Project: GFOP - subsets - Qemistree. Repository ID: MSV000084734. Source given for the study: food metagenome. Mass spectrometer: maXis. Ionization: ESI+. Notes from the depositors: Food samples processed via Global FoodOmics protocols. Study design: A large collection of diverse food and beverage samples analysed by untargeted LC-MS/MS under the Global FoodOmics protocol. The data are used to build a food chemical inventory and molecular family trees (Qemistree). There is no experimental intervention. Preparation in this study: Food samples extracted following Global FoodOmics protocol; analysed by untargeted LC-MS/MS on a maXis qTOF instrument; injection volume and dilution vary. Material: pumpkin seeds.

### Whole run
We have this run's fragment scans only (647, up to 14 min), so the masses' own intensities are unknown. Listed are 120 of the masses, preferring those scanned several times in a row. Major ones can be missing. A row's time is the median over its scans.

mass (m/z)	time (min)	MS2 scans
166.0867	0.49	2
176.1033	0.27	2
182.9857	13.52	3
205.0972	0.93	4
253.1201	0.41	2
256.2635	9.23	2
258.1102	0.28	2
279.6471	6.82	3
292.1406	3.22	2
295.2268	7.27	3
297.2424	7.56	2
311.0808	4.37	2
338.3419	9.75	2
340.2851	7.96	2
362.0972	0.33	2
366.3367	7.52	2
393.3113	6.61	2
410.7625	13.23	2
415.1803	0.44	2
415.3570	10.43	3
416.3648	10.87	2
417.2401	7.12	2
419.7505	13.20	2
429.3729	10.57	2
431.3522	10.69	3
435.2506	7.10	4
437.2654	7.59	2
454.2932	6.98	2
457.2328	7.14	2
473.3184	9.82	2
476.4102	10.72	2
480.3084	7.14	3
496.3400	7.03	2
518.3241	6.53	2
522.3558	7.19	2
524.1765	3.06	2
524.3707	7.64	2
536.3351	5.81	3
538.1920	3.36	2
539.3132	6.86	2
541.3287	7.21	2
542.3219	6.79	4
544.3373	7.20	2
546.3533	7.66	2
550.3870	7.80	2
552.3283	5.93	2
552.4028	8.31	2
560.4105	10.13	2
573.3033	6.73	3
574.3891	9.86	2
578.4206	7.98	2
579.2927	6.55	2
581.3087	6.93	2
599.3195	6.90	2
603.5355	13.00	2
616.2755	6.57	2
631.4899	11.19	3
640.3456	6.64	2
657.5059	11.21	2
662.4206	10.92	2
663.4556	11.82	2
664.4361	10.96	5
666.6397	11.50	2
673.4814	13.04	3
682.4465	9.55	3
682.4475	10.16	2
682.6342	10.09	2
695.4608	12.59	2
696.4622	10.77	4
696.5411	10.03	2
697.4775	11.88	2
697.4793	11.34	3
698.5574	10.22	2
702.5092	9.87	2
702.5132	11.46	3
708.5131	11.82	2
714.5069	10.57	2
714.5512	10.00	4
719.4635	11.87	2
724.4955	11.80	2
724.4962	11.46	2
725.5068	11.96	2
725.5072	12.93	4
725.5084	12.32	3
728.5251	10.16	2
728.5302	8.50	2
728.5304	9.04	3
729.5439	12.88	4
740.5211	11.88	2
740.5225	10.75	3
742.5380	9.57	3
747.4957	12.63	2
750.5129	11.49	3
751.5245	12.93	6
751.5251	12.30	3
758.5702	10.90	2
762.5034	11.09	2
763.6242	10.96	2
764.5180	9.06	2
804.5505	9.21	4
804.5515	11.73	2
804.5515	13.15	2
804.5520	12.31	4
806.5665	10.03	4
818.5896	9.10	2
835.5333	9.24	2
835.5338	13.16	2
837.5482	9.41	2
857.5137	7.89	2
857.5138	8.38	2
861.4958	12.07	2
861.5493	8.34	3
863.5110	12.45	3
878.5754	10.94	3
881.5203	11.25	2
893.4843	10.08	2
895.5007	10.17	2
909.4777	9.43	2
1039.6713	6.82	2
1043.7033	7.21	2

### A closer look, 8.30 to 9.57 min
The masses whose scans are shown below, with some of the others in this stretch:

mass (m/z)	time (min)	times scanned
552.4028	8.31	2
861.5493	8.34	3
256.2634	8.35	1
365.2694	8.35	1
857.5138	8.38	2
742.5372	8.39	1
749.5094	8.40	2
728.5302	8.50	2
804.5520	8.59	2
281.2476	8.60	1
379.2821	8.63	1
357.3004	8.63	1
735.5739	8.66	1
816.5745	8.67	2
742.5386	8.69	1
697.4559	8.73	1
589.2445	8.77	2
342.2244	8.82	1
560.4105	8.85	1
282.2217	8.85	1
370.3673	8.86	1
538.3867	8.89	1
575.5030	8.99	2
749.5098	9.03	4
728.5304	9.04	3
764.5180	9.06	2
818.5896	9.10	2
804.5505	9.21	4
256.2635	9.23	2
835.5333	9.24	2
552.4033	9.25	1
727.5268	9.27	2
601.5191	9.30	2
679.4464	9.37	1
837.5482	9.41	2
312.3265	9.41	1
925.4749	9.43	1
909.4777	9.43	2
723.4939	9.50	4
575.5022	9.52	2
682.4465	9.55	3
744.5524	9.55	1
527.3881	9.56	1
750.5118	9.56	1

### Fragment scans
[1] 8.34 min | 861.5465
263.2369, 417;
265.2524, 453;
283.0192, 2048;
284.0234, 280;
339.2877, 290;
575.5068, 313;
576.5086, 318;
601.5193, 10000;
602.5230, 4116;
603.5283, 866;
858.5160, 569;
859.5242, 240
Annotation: Tentative composition C45H82O13P+.

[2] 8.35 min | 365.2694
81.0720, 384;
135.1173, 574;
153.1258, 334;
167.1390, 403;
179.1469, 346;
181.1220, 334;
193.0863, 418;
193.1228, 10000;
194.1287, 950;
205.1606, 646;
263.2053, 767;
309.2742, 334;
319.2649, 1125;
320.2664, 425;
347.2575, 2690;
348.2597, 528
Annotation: Losses from the precursor: CH2O2 to 319.2649. Formula candidates: C22H37O4+ 0.90. Assuming C22H37O4+: fragments: 319.2649 C21H35O2+, 205.1606 C14H21O+, 193.1228 C12H17O2+, 193.0863 C11H13O3+, 135.1173 C10H15+.

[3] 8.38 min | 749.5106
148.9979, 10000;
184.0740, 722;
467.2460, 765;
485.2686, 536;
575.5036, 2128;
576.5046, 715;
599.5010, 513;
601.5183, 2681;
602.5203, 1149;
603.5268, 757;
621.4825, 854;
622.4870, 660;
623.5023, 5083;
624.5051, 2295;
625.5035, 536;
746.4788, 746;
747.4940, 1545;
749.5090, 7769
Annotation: Ion C41H75NaO8P+, likely [M+Na]+ of C41H75O8P; structure open. Estimated probability 0.92.
Peak assignments:
148.9979 C2H7NaO4P+
485.2686 C25H42O7P+
575.5036 C35H68NaO4+
601.5183 C37H70NaO4+
749.5090 C41H75NaO8P+ precursor

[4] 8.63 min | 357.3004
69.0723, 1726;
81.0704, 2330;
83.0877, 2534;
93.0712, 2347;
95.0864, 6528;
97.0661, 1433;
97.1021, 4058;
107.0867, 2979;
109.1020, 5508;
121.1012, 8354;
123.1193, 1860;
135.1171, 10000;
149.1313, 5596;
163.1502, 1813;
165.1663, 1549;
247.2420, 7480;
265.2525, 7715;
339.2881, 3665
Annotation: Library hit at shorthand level: MG 18:1 | C21H40O4 | [M+H]+. Double-bond position and branching are not determined.
Peak assignments:
81.0704 C6H9+
93.0712 C7H9+
95.0864 C7H11+
97.0661 C6H9O+
97.1021 C7H13+
107.0867 C8H11+
109.1020 C8H13+
121.1012 C9H13+
135.1171 C10H15+

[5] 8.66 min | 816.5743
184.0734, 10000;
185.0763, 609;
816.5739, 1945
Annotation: Probably PC 36:3;O2, C44H82NO10P, as [M+H]+. Estimated probability 0.77.
Peak assignments:
184.0734 C5H15NO4P+
816.5739 C44H83NO10P+ precursor

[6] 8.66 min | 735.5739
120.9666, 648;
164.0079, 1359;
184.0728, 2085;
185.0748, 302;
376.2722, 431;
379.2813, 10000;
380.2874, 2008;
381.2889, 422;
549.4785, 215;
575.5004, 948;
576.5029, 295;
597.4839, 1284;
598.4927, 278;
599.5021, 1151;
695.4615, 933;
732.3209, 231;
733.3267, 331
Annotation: Appears at about the same time as scan 4, and the two masses fit one molecule, C21H40O4, as [M+H]+ there and [2M+Na]+ here. So this ion is probably C42H80NaO8+.

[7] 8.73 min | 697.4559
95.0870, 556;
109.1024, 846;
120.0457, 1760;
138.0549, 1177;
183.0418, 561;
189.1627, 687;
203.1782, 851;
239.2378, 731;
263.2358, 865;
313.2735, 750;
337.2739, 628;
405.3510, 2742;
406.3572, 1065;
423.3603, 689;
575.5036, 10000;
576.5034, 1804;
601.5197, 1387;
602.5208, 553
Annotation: Tentative composition C37H66N2O8P+. Some main peaks are unassigned, so the spectrum may be mixed.

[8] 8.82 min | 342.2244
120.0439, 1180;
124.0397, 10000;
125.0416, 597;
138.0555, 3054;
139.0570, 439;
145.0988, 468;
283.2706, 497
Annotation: By mass alone: 138.0555 C7H8NO2+, 124.0397 C6H6NO2+.

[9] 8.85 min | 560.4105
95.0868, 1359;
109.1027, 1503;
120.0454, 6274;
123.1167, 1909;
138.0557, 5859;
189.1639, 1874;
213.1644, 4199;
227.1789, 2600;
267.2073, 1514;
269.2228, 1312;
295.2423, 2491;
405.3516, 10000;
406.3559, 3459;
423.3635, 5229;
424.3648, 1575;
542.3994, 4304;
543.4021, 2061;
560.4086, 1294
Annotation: Tentative composition C37H54NO3+. Estimated probability 0.78.
Peak assignments:
95.0868 C7H11+
109.1027 C8H13+
120.0454 C7H6NO+
123.1167 C9H15+
138.0557 C7H8NO2+
189.1639 C14H21+
213.1644 C16H21+
423.3635 C30H47O+
560.4086 C37H54NO3+ precursor

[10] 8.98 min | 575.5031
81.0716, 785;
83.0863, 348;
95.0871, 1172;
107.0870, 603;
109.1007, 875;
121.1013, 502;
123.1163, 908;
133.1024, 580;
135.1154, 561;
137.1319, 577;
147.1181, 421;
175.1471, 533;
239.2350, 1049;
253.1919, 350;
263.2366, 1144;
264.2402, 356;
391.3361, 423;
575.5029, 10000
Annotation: The ion is C37H67O4+. This scan alone may not settle the call.

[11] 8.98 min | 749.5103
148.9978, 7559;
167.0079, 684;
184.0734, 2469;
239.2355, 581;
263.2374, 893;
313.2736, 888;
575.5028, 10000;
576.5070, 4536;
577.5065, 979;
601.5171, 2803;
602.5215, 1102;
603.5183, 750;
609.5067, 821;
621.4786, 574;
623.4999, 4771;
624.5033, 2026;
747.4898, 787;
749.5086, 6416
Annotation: Ion C41H75NaO8P+, likely [M+Na]+ of C41H75O8P; structure open. This scan alone may not settle the call. Estimated probability 0.88.
Peak assignments:
148.9978 C2H7NaO4P+
167.0079 C2H9NaO5P+
263.2374 C18H31O+
575.5028 C35H68NaO4+
749.5086 C41H75NaO8P+ precursor

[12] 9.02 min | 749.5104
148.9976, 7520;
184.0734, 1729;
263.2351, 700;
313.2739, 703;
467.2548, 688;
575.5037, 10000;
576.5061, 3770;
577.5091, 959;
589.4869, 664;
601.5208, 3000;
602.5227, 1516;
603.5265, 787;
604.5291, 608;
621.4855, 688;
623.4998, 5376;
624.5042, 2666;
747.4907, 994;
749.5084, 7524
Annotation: Ion C41H75NaO8P+, likely [M+Na]+ of C41H75O8P; structure open. This scan alone may not settle the call. Estimated probability 0.88.
Peak assignments:
148.9976 C2H7NaO4P+
263.2351 C16H32NaO+
467.2548 C23H41NaO6P+
575.5037 C35H68NaO4+
589.4869 C37H65O5+
749.5084 C41H75NaO8P+ precursor

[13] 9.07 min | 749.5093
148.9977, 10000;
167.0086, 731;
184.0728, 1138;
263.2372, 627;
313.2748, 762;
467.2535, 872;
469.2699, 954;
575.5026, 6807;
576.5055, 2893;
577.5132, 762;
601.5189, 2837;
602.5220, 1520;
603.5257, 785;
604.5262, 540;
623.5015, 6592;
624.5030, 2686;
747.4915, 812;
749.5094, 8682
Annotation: Ion C41H75NaO8P+, likely [M+Na]+ of C41H75O8P; structure open. Estimated probability 0.91.
Peak assignments:
148.9977 C2H7NaO4P+
167.0086 C2H9NaO5P+
263.2372 C18H31O+
313.2748 C19H37O3+
469.2699 C23H43NaO6P+
575.5026 C35H68NaO4+
601.5189 C37H70NaO4+
749.5094 C41H75NaO8P+ precursor

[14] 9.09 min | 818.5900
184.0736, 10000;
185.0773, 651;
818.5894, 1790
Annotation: Probably PC 36:2;O2, C44H84NO10P, as [M+H]+. Estimated probability 0.82.
Peak assignments:
184.0736 C5H15NO4P+
818.5894 C44H85NO10P+ precursor

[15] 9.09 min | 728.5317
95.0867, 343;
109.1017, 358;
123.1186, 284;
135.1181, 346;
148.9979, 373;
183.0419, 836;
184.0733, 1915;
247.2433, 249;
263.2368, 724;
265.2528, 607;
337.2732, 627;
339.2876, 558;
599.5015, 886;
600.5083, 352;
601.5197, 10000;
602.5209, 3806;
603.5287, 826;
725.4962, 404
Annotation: Tentative composition C41H76O8P+. What was isolated is the M+1 isotope of that ion.

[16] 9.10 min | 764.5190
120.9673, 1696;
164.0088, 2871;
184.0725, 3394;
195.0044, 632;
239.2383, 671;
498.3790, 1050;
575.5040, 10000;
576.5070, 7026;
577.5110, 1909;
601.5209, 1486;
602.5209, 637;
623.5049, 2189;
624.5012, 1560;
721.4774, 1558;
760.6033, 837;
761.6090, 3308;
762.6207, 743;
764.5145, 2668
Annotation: Tentative composition C41H76NNaO8P+. Estimated probability 0.88. Class: Glycerophospholipids. This scan alone may not settle the call.
Peak assignments:
164.0088 C2H8NNaO4P+
195.0044 C3H9NaO6P+
239.2383 C16H31O+
575.5040 C35H68NaO4+

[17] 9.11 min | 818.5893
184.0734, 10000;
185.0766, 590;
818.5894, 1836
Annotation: Probably PC 36:2;O2, C44H84NO10P, as [M+H]+. Estimated probability 0.82.
Peak assignments:
184.0734 C5H15NO4P+
818.5894 C44H85NO10P+ precursor

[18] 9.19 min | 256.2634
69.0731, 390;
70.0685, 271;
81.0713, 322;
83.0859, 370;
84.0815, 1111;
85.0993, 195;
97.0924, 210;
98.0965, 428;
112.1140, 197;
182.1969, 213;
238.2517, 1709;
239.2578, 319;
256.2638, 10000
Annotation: The ion is C16H34NO+. This scan alone may not settle the call.

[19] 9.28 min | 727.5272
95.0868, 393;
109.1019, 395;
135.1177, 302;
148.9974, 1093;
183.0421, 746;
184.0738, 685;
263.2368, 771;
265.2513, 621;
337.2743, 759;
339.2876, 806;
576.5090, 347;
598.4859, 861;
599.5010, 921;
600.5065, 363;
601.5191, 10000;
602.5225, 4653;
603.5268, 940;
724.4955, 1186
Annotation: The ion is C41H76O8P+.

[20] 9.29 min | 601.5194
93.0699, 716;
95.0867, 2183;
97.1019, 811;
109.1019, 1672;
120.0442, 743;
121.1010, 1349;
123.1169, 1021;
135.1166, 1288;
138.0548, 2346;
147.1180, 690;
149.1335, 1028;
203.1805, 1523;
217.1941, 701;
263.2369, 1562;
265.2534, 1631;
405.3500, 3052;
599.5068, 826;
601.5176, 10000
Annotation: By mass alone: 149.1335 C11H17+, 147.1180 C11H15+, 123.1169 C9H15+, 109.1019 C8H13+, 97.1019 C7H13+, 93.0699 C7H9+.

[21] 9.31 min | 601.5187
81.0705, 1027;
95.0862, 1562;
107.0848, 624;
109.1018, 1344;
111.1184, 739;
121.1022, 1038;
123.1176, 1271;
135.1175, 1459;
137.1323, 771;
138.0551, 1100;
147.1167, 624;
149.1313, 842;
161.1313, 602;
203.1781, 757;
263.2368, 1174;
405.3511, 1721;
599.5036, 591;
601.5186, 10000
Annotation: Tentative composition C39H69O4+. The call may need more than this one scan.

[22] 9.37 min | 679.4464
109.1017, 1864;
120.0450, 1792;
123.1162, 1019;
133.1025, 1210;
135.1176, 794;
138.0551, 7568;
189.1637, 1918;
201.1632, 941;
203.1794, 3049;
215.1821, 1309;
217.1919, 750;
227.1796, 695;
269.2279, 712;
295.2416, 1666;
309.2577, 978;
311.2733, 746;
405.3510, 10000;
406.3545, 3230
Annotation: By mass alone: 135.1176 C10H15+, 109.1017 C8H13+.

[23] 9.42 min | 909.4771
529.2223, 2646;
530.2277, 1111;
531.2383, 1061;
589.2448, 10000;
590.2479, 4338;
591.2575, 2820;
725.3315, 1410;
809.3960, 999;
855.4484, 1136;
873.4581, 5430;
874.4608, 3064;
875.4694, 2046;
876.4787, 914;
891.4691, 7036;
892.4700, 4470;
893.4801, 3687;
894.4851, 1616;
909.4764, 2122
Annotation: Losses from the precursor: H2O to 891.4691, 2 H2O to 873.4581, 3 H2O to 855.4484.

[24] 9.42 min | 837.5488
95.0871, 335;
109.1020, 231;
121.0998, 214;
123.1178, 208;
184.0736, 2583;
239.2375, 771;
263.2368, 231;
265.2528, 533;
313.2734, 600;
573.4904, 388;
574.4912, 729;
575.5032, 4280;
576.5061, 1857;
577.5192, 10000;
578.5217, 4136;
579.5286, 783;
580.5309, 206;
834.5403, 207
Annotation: The ion is C43H82O13P+.

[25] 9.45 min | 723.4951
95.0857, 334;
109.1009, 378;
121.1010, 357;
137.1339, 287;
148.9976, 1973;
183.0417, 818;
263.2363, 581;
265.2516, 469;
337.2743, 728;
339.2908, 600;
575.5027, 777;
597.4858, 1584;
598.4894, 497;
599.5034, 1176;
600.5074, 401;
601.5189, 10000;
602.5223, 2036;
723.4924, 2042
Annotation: Ion C39H73NaO8P+, likely [M+Na]+ of C39H73O8P; structure open. Estimated probability 0.83.
Peak assignments:
148.9976 C2H7NaO4P+
263.2363 C16H32NaO+
265.2516 C16H34NaO+
337.2743 C21H37O3+
339.2908 C21H39O3+
575.5027 C35H68NaO4+
599.5034 C37H68NaO4+
601.5189 C37H70NaO4+
723.4924 C39H73NaO8P+ precursor

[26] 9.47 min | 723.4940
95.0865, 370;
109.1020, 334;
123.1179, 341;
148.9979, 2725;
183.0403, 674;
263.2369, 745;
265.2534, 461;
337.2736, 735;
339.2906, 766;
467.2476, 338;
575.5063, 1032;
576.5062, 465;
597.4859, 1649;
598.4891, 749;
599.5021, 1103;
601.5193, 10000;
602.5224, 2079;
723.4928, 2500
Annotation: Ion C39H73NaO8P+, likely [M+Na]+ of C39H73O8P; structure open. Estimated probability 0.83.
Peak assignments:
148.9979 C2H7NaO4P+
265.2534 C18H33O+
337.2736 C19H38NaO3+
339.2906 C21H39O3+
575.5063 C37H67O4+
599.5021 C37H68NaO4+
601.5193 C37H70NaO4+
723.4928 C39H73NaO8P+ precursor

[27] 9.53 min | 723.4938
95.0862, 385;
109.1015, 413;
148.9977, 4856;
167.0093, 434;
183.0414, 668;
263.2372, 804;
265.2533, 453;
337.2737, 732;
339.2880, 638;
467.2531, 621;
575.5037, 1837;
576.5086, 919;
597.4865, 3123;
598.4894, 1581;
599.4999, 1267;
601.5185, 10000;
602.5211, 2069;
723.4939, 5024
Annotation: Ion C39H73NaO8P+, likely [M+Na]+ of C39H73O8P; structure open. Estimated probability 0.84.
Peak assignments:
109.1015 C8H13+
148.9977 C2H7NaO4P+
167.0093 C2H9NaO5P+
263.2372 C18H31O+
265.2533 C18H33O+
337.2737 C19H38NaO3+
339.2880 C19H40NaO3+
575.5037 C35H68NaO4+
601.5185 C37H70NaO4+
723.4939 C39H73NaO8P+ precursor

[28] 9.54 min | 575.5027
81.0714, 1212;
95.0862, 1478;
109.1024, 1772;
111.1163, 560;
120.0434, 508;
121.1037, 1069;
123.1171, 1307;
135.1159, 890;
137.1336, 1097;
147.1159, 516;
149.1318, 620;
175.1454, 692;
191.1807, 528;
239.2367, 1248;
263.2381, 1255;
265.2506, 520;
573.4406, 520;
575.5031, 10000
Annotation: Tentative composition C37H67O4+. The call may need more than this one scan.

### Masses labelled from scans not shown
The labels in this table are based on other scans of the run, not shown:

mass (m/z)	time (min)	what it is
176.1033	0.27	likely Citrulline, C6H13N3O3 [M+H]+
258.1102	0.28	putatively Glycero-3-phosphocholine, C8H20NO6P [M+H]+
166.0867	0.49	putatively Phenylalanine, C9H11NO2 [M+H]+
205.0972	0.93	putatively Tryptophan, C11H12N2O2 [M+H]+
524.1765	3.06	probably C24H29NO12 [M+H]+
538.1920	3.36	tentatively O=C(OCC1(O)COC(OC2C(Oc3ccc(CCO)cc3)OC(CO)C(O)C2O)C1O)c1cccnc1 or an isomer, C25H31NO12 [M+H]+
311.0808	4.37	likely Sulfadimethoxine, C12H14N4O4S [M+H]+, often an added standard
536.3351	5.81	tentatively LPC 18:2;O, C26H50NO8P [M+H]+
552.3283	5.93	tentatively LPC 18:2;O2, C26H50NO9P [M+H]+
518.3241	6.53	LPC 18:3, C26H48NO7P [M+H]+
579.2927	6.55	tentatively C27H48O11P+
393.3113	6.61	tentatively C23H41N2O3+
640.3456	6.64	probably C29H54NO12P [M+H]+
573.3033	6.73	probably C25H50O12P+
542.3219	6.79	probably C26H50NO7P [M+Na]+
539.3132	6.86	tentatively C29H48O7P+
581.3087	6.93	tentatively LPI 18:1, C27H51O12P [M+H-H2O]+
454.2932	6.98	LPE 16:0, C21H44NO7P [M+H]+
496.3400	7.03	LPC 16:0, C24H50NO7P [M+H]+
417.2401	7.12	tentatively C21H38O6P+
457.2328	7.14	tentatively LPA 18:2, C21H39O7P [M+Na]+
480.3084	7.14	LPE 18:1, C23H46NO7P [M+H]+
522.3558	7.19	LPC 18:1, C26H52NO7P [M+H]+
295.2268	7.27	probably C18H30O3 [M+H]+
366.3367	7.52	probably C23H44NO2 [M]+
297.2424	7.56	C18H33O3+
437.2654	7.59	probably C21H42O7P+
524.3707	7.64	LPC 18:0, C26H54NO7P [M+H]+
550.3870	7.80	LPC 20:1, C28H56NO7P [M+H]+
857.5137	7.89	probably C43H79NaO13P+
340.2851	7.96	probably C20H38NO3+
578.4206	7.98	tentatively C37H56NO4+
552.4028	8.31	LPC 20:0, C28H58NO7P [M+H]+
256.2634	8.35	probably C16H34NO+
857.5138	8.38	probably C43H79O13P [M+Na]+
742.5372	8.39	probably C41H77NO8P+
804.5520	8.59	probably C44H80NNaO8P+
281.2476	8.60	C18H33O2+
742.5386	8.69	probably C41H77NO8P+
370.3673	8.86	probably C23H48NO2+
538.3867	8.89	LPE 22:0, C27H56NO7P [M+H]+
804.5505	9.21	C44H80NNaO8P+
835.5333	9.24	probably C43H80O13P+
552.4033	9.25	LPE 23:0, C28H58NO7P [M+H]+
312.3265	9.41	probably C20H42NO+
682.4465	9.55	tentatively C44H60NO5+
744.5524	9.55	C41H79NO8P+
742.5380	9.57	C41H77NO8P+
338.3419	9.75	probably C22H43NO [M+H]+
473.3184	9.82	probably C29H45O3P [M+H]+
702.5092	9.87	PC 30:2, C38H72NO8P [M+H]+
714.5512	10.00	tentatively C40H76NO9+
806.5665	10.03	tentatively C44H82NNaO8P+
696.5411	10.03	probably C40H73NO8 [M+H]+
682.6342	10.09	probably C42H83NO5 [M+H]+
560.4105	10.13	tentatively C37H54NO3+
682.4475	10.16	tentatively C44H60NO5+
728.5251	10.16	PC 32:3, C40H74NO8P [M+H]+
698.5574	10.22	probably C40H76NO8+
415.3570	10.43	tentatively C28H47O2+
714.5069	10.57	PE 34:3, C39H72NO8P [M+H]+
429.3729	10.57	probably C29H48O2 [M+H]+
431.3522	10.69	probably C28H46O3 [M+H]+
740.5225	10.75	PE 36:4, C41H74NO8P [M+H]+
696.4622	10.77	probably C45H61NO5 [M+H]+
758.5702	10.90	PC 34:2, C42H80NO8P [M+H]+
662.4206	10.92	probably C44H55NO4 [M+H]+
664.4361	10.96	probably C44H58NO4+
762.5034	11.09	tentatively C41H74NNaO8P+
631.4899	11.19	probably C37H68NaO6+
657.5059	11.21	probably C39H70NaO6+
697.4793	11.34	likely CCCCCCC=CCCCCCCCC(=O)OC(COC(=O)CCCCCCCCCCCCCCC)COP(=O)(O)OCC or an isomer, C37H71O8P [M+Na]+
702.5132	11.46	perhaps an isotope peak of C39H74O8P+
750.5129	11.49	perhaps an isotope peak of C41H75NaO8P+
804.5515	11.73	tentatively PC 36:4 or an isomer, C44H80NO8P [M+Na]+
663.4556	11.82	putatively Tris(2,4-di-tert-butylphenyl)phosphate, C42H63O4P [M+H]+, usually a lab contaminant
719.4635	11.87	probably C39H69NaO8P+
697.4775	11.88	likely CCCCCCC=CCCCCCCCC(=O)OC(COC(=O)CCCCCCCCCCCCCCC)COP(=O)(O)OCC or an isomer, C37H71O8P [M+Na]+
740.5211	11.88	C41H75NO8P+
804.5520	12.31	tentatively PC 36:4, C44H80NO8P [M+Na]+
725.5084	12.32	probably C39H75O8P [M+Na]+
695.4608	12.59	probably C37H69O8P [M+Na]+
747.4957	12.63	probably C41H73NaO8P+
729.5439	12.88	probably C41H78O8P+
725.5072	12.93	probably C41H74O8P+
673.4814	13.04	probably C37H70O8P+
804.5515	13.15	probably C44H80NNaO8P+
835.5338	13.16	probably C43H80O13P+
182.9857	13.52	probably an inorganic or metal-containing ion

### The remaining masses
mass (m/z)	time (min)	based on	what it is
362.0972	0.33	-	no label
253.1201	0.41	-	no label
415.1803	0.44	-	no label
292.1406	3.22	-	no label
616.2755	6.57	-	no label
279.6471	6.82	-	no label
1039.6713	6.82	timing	probably [2M+H]+ of the molecule that gives 542.3219 (C26H50NO7P)
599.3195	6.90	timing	probably [M+H]+ of the molecule that gives 581.3087 (tentatively LPI 18:1)
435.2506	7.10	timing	probably [M+H]+ of the molecule that gives 457.2328 (tentatively LPA 18:2)
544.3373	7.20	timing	probably [M+Na]+ of the molecule that gives 522.3558 (LPC 18:1)
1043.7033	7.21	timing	probably [2M+H]+ of the molecule that gives 522.3558 (LPC 18:1)
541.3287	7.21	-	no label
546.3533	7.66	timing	probably [M+Na]+ of the molecule that gives 524.3707 (LPC 18:0)
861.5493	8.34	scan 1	tentatively C45H82O13P+
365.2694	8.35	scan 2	no label
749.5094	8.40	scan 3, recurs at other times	probably C41H75O8P [M+Na]+ (perhaps background, or a peak's tail)
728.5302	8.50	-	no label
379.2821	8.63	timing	probably [M+Na]+ of the molecule that gives 357.3004 (putatively MG 18:1)
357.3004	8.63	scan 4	putatively MG 18:1, C21H40O4 [M+H]+
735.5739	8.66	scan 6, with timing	probably [2M+Na]+ of the molecule that gives 357.3004 (putatively MG 18:1)
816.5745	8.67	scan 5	likely PC 36:3;O2, C44H82NO10P [M+H]+
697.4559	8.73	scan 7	tentatively C37H66N2O8P+ (the spectrum may be mixed)
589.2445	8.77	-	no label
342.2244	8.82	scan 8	no label
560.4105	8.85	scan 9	tentatively C37H54NO3+
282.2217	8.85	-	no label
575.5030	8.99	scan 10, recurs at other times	probably C37H67O4+ (perhaps background, or a peak's tail)
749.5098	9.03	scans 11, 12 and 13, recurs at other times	probably C41H75O8P [M+Na]+ (perhaps background, or a peak's tail)
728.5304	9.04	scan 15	perhaps an isotope peak of C41H76O8P+
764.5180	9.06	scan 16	tentatively C41H76NNaO8P+
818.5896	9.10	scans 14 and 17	likely PC 36:2;O2, C44H84NO10P [M+H]+
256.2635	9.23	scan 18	probably C16H34NO+
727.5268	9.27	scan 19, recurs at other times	probably C41H76O8P+ (perhaps background, or a peak's tail)
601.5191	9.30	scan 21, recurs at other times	tentatively C39H69O4+ (perhaps background, or a peak's tail)
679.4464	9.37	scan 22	no label
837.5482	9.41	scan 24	probably C43H82O13P+
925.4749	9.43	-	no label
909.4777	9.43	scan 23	no label
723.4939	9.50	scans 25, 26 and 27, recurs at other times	probably C39H73O8P [M+Na]+ (perhaps background, or a peak's tail)
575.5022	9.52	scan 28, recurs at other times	tentatively C37H67O4+ (perhaps background, or a peak's tail)
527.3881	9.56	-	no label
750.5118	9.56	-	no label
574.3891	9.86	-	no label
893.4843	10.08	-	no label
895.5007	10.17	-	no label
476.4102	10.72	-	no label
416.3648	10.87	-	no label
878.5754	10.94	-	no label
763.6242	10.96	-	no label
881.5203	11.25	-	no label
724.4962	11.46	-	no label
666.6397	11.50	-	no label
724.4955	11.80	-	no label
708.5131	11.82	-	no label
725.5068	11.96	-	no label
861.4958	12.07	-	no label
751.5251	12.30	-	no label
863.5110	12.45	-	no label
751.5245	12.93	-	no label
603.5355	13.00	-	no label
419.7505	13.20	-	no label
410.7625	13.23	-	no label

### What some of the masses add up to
- At 6.79 min, 2 masses probably come from one molecule, C26H50NO7P: 542.3219 [M+Na]+ and 1039.6713 [2M+H]+.
- At 6.93 min, 2 masses probably come from one molecule, tentatively LPI 18:1 (C27H51O12P): 581.3087 [M+H-H2O]+ and 599.3195 [M+H]+.
- At 7.14 min, 2 masses probably come from one molecule, tentatively LPA 18:2 (C21H39O7P): 457.2328 [M+Na]+ and 435.2506 [M+H]+.
- At 7.19 min, 3 masses probably come from one molecule, LPC 18:1 (C26H52NO7P): 522.3558 [M+H]+, 544.3373 [M+Na]+ and 1043.7033 [2M+H]+.
- At 7.64 min, 2 masses probably come from one molecule, LPC 18:0 (C26H54NO7P): 524.3707 [M+H]+ and 546.3533 [M+Na]+.
- At 8.63 min, 3 masses probably come from one molecule, putatively MG 18:1 (C21H40O4): 357.3004 [M+H]+, 379.2821 [M+Na]+ and 735.5739 [2M+Na]+.